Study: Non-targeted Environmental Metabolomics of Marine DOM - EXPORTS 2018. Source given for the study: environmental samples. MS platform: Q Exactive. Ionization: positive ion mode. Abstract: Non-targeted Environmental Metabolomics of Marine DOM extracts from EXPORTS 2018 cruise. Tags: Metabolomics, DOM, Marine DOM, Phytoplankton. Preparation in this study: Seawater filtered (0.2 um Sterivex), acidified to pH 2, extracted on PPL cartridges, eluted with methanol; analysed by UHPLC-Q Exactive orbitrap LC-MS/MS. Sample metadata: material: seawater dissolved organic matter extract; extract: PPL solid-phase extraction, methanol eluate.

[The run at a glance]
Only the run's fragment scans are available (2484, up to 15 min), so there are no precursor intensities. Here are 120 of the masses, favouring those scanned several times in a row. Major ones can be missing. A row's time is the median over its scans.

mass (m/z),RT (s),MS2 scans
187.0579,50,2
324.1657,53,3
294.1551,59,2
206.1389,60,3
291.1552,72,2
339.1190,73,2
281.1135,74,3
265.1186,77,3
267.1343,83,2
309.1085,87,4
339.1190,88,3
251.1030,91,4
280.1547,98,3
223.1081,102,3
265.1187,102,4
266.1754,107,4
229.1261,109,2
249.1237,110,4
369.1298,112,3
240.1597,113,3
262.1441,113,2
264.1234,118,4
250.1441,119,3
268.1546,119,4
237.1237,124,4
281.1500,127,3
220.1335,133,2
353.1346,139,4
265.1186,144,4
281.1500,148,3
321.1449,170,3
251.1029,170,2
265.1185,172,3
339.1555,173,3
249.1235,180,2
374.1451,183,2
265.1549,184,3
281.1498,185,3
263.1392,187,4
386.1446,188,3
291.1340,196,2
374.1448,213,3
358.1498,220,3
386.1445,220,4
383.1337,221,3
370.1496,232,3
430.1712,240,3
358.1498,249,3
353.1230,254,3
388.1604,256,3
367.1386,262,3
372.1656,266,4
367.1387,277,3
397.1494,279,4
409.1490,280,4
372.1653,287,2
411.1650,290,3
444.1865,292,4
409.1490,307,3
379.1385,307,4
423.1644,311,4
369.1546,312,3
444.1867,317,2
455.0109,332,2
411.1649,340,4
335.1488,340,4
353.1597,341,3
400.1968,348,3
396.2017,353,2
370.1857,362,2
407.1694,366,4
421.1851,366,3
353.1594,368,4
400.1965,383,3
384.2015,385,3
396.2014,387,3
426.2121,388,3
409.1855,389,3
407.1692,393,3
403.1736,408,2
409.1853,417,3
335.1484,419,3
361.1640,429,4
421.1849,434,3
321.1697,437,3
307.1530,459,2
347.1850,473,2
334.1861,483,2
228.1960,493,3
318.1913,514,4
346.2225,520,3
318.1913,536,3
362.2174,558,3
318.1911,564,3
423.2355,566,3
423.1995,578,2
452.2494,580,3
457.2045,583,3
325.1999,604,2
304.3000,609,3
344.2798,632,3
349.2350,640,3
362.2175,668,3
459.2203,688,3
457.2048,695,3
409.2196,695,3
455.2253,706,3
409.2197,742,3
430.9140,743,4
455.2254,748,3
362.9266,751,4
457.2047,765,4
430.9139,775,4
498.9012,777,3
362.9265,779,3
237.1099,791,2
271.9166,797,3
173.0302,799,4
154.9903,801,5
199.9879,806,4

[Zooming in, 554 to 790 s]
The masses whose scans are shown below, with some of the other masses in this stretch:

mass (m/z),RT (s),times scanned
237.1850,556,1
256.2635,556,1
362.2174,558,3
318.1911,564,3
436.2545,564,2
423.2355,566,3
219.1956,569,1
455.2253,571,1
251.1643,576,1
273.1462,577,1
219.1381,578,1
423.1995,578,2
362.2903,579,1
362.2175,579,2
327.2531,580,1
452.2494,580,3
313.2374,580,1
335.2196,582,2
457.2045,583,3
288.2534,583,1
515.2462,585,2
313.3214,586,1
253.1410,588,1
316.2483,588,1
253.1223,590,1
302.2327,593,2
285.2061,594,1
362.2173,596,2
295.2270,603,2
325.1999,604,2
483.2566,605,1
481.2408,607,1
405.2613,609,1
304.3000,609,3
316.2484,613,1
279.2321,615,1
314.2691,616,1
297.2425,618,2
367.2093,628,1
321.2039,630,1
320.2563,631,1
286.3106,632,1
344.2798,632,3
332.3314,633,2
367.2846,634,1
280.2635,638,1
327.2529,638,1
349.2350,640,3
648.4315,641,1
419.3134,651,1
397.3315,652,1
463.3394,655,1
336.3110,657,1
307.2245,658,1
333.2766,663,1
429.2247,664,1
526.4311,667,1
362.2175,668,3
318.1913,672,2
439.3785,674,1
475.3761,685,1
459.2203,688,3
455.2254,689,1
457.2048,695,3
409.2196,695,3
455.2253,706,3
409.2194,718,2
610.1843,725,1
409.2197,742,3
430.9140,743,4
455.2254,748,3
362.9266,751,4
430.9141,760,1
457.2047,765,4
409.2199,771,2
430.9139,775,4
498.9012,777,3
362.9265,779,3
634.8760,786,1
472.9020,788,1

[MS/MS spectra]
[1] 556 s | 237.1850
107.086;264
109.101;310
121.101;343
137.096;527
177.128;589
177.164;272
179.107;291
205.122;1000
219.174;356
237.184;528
The ion is C15H25O2+. Confidence 1.00.
Fragment ions: m/z 107.086 C8H11+; m/z 109.101 C8H13+; m/z 121.101 C9H13+; m/z 137.096 C9H13O+; m/z 177.128 C12H17O+ loss of C3H8O; m/z 177.164 C13H21+ loss of C2H4O2; m/z 179.107 C11H15O2+ loss of C4H10; m/z 219.174 C15H23O+ loss of H2O; m/z 237.184 precursor

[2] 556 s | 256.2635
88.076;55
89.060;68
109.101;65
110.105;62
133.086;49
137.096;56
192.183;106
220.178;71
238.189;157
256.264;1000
Best ion formula, uncertain: C16H34NO+. This spectrum alone may not be enough to confirm it.

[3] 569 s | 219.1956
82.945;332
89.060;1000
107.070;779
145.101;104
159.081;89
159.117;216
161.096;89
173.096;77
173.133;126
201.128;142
Ion C12H27O3+, likely [M+H]+ of C12H26O3; structure open. Confidence 0.94.
Fragment ions: m/z 107.070 C4H11O3+

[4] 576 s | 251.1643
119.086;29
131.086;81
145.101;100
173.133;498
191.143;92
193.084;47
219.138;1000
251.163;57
Ion C15H23O3+, likely [M+H]+ of C15H22O3; structure open. Confidence 0.96.
Chance of each structure for C15H22O3 [M+H]+: C=C1C2CCC(C)(C)C1CCC(=O)C2C(=O)OC: 6%; 3-(2-adamantyl)-2-(methoxymethyl)prop-2-enoic acid, COCC(=CC1C2CC3CC(C2)CC1C3)C(=O)O: 4%; other: 90%
Fragment ions: m/z 131.086 C10H11+; m/z 145.101 C11H13+; m/z 173.133 C13H17+ loss of C2H6O3; m/z 191.143 C13H19O+ loss of C2H4O2; m/z 219.138 C14H19O2+ loss of CH4O; m/z 251.163 precursor

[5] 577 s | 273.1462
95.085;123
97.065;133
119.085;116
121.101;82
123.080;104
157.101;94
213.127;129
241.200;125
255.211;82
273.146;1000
Comes out with scan 4, and the two masses fit one molecule, C15H22O3, as [M+H]+ there and [M+Na]+ here. That would make the ion C15H22NaO3+.
Fragment ions: m/z 95.085 C7H11+; m/z 97.065 C6H9O+; m/z 119.085 C9H11+; m/z 121.101 C9H13+; m/z 157.101 C12H13+; m/z 213.127 C15H17O+; m/z 273.146 precursor

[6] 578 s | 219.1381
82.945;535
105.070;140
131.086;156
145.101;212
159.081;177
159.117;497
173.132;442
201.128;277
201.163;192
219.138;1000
The ion is C14H19O2+. Confidence 1.00.
Fragment ions: m/z 105.070 C8H9+; m/z 131.086 C10H11+ loss of C4H8O2; m/z 145.101 C11H13+ loss of C3H6O2; m/z 159.081 C11H11O+ loss of C3H8O; m/z 159.117 C12H15+ loss of C2H4O2; m/z 173.132 C13H17+ loss of CH2O2; m/z 201.128 C14H17O+ loss of H2O; m/z 219.138 precursor

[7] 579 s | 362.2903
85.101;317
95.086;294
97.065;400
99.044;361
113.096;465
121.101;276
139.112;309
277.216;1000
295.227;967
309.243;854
Tentatively the lipid FA 18:1;O3 methyl ester (C19H36O5, [M+NH4]+). Confidence 0.55.
Fragment ions: m/z 85.101 C6H13+; m/z 95.086 C7H11+; m/z 97.065 C6H9O+; m/z 99.044 C5H7O2+; m/z 113.096 C7H13O+; m/z 121.101 C9H13+; m/z 139.112 C9H15O+; m/z 277.216 C18H29O2+; m/z 295.227 C18H31O3+; m/z 309.243 C19H33O3+ loss of 2 H2O + NH3

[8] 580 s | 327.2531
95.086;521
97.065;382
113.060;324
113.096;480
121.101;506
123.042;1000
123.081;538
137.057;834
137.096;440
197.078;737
Comes out with scan 7, and the two masses fit one molecule, C19H36O5, as [M+NH4]+ there and [M+H-H2O]+ here. So this ion is probably C19H35O4+.
Fragment ions: m/z 95.086 C7H11+; m/z 97.065 C6H9O+; m/z 113.060 C6H9O2+; m/z 113.096 C7H13O+; m/z 121.101 C9H13+; m/z 137.096 C9H13O+

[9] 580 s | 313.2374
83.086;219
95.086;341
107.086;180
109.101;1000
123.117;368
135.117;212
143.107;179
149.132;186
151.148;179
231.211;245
The ion is C18H33O4+. Confidence 1.00.
Fragment ions: m/z 83.086 C6H11+; m/z 95.086 C7H11+; m/z 107.086 C8H11+; m/z 109.101 C8H13+; m/z 123.117 C9H15+; m/z 135.117 C10H15+; m/z 143.107 C8H15O2+; m/z 149.132 C11H17+; m/z 151.148 C11H19+; m/z 231.211 C17H27+

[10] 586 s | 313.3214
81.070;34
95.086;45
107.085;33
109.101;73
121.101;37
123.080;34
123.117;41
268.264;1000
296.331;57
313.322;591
Tentatively N-[3-(dimethylamino)propyl]tetradecanamide, CCCCCCCCCCCCCC(=O)NCCCN(C)C or a related isomer (C19H40N2O, [M+H]+). Confidence 0.59. Likely class: Fatty Acyls.
Fragment ions: m/z 95.086 C7H11+; m/z 109.101 C8H13+; m/z 123.117 C9H15+; m/z 268.264 C17H34NO+ loss of C2H7N; m/z 313.322 precursor

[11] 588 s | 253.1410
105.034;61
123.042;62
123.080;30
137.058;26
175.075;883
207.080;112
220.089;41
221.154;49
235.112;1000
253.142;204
Ion C12H22NaO4+, likely [M+Na]+ of C12H22O4; structure open. Some main peaks are unassigned, so the spectrum may be mixed.

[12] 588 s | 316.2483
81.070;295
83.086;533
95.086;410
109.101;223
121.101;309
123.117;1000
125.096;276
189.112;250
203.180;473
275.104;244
The ion is C17H34NO4+. Confidence 1.00.
Fragment ions: m/z 81.070 C6H9+; m/z 83.086 C6H11+; m/z 95.086 C7H11+; m/z 109.101 C8H13+; m/z 121.101 C9H13+; m/z 123.117 C9H15+; m/z 125.096 C8H13O+; m/z 189.112 C9H17O4+; m/z 203.180 C15H23+

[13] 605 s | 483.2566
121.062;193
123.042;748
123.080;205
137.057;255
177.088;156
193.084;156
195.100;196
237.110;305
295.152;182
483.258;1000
Ion C23H40NaO9+, likely [M+Na]+ of C23H40O9; structure open. Confidence 0.95.
Fragment ions: m/z 121.062 C6H10NaO+; m/z 123.042 C5H8NaO2+; m/z 137.057 C6H10NaO2+; m/z 177.088 C9H14NaO2+; m/z 193.084 C9H14NaO3+; m/z 195.100 C9H16NaO3+; m/z 237.110 C11H18NaO4+; m/z 295.152 C14H24NaO5+; m/z 483.258 precursor

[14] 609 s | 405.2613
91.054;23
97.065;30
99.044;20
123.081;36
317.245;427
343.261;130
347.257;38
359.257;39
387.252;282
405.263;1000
Ion C22H38NaO5+, likely [M+Na]+ of C22H38O5; structure open. Confidence 0.92.
Fragment ions: m/z 91.054 C7H7+; m/z 97.065 C6H9O+; m/z 99.044 C5H7O2+; m/z 317.245 C19H34NaO2+ loss of C3H4O3; m/z 343.261 C21H36NaO2+ loss of CH2O3; m/z 359.257 C21H36NaO3+ loss of CH2O2; m/z 387.252 C22H36NaO4+ loss of H2O; m/z 405.263 precursor

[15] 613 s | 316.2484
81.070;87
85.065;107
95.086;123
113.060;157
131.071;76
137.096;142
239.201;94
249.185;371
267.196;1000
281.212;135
The ion is C17H34NO4+. Confidence 1.00.
Fragment ions: m/z 81.070 C6H9+; m/z 85.065 C5H9O+; m/z 95.086 C7H11+; m/z 113.060 C6H9O2+; m/z 131.071 C6H11O3+; m/z 137.096 C9H13O+; m/z 239.201 C15H27O2+ loss of C2H7NO2; m/z 249.185 C16H25O2+; m/z 267.196 C16H27O3+; m/z 281.212 C17H29O3+ loss of H2O + NH3

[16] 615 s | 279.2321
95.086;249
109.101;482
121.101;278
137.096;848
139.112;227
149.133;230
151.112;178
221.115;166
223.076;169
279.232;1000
The ion is C18H31O2+. Confidence 0.99.
Fragment ions: m/z 95.086 C7H11+; m/z 109.101 C8H13+; m/z 121.101 C9H13+; m/z 137.096 C9H13O+; m/z 139.112 C9H15O+; m/z 149.133 C11H17+; m/z 151.112 C10H15O+; m/z 279.232 precursor

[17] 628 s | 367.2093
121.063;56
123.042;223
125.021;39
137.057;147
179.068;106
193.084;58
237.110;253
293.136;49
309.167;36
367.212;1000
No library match. Ranked ion formulas (unconfirmed): C18H32NaO6+, score 0.16.

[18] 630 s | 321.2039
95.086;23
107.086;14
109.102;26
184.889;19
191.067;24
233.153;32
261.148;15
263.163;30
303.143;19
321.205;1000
Best ion formula, uncertain: C17H30NaO4+. Possibly formed in the source. Confidence 0.60.
Fragment ions: m/z 95.086 C7H11+; m/z 107.086 C8H11+; m/z 109.102 C8H13+; m/z 191.067 C9H12NaO3+; m/z 263.163 C14H24NaO3+ loss of C3H6O; m/z 321.205 precursor

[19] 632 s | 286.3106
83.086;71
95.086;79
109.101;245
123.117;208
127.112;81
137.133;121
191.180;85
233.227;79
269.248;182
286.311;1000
Best ion formula, uncertain: C18H40NO+. Confidence 0.65.
Fragment ions: m/z 83.086 C6H11+; m/z 95.086 C7H11+; m/z 109.101 C8H13+; m/z 123.117 C9H15+; m/z 127.112 C8H15O+; m/z 137.133 C10H17+; m/z 286.311 precursor

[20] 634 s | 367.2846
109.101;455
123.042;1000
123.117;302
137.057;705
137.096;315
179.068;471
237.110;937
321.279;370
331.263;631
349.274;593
Best ion formula, uncertain: C22H39O4+. This ion alone may not settle the call. Confidence 0.57.
Fragment ions: m/z 109.101 C8H13+; m/z 123.117 C9H15+; m/z 137.096 C9H13O+; m/z 321.279 C21H37O2+ loss of CH2O2; m/z 331.263 C22H35O2+ loss of 2 H2O; m/z 349.274 C22H37O3+ loss of H2O

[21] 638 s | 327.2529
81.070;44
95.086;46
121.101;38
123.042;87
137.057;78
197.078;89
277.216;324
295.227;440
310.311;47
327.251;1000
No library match. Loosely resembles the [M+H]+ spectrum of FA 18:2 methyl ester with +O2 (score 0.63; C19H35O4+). Ranked ion formulas (unconfirmed): C19H35O4+, score 0.88. If right, neutral C19H34O4, [M+H]+. Assuming C19H35O4+: peaks explained: 295.227 C18H31O3+, 277.216 C18H29O2+, 121.101 C9H13+, 95.086 C7H11+, 81.070 C6H9+. Losses from the precursor: CH4O to 295.227.

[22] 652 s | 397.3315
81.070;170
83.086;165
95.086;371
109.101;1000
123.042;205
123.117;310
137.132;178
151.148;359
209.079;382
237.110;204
Ion C24H45O4+, likely [M+H]+ of C24H44O4; structure open. Confidence 0.79.
Fragment ions: m/z 81.070 C6H9+; m/z 83.086 C6H11+; m/z 95.086 C7H11+; m/z 109.101 C8H13+; m/z 123.117 C9H15+; m/z 137.132 C10H17+; m/z 151.148 C11H19+

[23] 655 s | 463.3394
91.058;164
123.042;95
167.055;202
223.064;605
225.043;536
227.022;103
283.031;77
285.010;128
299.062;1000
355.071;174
Likely siloxane background ion. Confidence 0.95.

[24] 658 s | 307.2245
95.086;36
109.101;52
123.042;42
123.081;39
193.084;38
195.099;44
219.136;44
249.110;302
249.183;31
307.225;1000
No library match. Formula: undetermined. Small ions: 109.101 C8H13+, 95.086 C7H11+.

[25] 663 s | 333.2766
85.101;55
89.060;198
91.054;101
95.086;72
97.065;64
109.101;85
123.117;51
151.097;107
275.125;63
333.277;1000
Ion C20H38NaO2+, likely [M+Na]+ of C20H38O2; structure open. This ion alone may not settle the call. Confidence 0.72.
Fragment ions: m/z 85.101 C6H13+; m/z 91.054 C7H7+; m/z 95.086 C7H11+; m/z 97.065 C6H9O+; m/z 109.101 C8H13+; m/z 123.117 C9H15+; m/z 333.277 precursor

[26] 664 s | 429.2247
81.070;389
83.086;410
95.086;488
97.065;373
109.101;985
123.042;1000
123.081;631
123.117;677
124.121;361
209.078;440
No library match. Ranked ion formulas (unconfirmed): C23H34NaO6+, score 0.14. Small ions: 123.117 C9H15+, 109.101 C8H13+, 97.065 C6H9O+, 95.086 C7H11+, 83.086 C6H11+, 81.070 C6H9+.

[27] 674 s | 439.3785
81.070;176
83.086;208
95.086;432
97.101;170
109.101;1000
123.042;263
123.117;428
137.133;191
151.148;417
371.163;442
Ion C27H51O4+, likely [M+H]+ of C27H50O4; structure open. Confidence 0.78.
Fragment ions: m/z 81.070 C6H9+; m/z 83.086 C6H11+; m/z 95.086 C7H11+; m/z 97.101 C7H13+; m/z 109.101 C8H13+; m/z 123.117 C9H15+; m/z 137.133 C10H17+; m/z 151.148 C11H19+

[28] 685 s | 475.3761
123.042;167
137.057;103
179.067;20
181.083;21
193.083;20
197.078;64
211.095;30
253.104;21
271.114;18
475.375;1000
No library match. Ranked ion formulas (unconfirmed): C28H52NaO4+, score 0.12.

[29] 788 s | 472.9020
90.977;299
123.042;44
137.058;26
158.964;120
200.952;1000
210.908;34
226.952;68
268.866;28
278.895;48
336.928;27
Likely inorganic or metal-containing ion. Confidence 0.80.

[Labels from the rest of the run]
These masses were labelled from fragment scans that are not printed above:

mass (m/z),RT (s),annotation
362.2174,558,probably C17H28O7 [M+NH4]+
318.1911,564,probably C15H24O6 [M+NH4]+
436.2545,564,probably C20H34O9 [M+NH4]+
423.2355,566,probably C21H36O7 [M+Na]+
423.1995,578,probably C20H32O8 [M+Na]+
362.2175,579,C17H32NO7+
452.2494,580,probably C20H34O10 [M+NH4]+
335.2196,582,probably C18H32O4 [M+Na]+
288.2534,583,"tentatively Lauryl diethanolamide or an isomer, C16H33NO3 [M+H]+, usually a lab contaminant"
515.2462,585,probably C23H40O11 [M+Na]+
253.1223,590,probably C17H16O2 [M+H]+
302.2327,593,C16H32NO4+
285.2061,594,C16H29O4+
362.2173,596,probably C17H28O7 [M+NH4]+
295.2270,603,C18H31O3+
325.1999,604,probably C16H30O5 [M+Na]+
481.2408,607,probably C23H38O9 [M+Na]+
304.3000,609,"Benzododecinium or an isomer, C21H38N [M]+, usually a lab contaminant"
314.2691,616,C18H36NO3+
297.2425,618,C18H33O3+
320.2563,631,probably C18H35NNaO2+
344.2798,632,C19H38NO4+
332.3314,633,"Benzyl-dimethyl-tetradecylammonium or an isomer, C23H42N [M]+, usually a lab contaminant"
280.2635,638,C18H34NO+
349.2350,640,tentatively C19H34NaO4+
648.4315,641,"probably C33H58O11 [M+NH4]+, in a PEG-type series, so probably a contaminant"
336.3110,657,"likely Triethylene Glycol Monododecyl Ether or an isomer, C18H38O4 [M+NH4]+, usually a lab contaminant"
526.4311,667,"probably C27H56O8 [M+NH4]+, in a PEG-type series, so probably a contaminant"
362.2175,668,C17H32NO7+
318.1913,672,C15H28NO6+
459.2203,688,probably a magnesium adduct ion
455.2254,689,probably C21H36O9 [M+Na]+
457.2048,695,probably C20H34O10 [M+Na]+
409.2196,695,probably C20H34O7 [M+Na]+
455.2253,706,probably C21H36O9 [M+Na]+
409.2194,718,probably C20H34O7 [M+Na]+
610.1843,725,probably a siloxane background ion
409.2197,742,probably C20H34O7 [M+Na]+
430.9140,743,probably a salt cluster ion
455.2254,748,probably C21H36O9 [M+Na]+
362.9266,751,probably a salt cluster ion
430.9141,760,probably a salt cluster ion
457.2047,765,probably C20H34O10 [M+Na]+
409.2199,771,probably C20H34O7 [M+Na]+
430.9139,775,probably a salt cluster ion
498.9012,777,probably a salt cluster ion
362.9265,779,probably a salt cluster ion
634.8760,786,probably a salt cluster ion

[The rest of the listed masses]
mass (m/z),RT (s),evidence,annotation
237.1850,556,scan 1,C15H25O2+
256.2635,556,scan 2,tentatively C16H34NO+
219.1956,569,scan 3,probably C12H26O3 [M+H]+
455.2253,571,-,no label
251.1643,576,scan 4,probably C15H22O3 [M+H]+
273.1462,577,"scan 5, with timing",probably [M+Na]+ of the molecule that gives 251.1643 (C15H22O3)
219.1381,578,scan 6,C14H19O2+
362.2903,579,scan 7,"tentatively FA 18:1;O3 methyl ester, C19H36O5 [M+NH4]+"
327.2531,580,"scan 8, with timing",probably [M+H-H2O]+ of the molecule that gives 362.2903 (tentatively FA 18:1;O3 methyl ester)
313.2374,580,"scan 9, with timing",probably [M+H]+ of the molecule that gives 335.2196 (C18H32O4)
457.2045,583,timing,probably [M+Na]+ of the molecule that gives 452.2494 (C20H34O10)
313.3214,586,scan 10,"tentatively N-[3-(dimethylamino)propyl]tetradecanamide or an isomer, C19H40N2O [M+H]+, usually a lab contaminant"
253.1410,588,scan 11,probably C12H22O4 [M+Na]+ (the spectrum may be mixed)
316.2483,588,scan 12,C17H34NO4+
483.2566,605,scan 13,probably C23H40O9 [M+Na]+
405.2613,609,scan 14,probably C22H38O5 [M+Na]+
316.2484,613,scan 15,C17H34NO4+
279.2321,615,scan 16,C18H31O2+
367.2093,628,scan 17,no label
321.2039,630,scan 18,tentatively C17H30NaO4+
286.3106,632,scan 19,tentatively C18H40NO+
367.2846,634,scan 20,tentatively C22H39O4+
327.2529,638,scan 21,no label
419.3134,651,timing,probably [M+Na]+ of the molecule that gives 397.3315 (C24H44O4)
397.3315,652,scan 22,probably C24H44O4 [M+H]+
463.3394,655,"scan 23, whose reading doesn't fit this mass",no label
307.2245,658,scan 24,no label
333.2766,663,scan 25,probably C20H38O2 [M+Na]+
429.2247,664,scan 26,no label
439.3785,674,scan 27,probably C27H50O4 [M+H]+
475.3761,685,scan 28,no label
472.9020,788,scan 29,probably an inorganic or metal-containing ion

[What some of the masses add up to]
- At 576 s, 2 masses probably come from one molecule, C15H22O3: 251.1643 [M+H]+ and 273.1462 [M+Na]+.
- At 579 s, 2 masses probably come from one molecule, tentatively FA 18:1;O3 methyl ester (C19H36O5): 362.2903 [M+NH4]+ and 327.2531 [M+H-H2O]+.
- At 580 s, 2 masses probably come from one molecule, C20H34O10: 452.2494 [M+NH4]+ and 457.2045 [M+Na]+.
- At 582 s, 2 masses probably come from one molecule, C18H32O4: 335.2196 [M+Na]+ and 313.2374 [M+H]+.
- At 652 s, 2 masses probably come from one molecule, C24H44O4: 397.3315 [M+H]+ and 419.3134 [M+Na]+.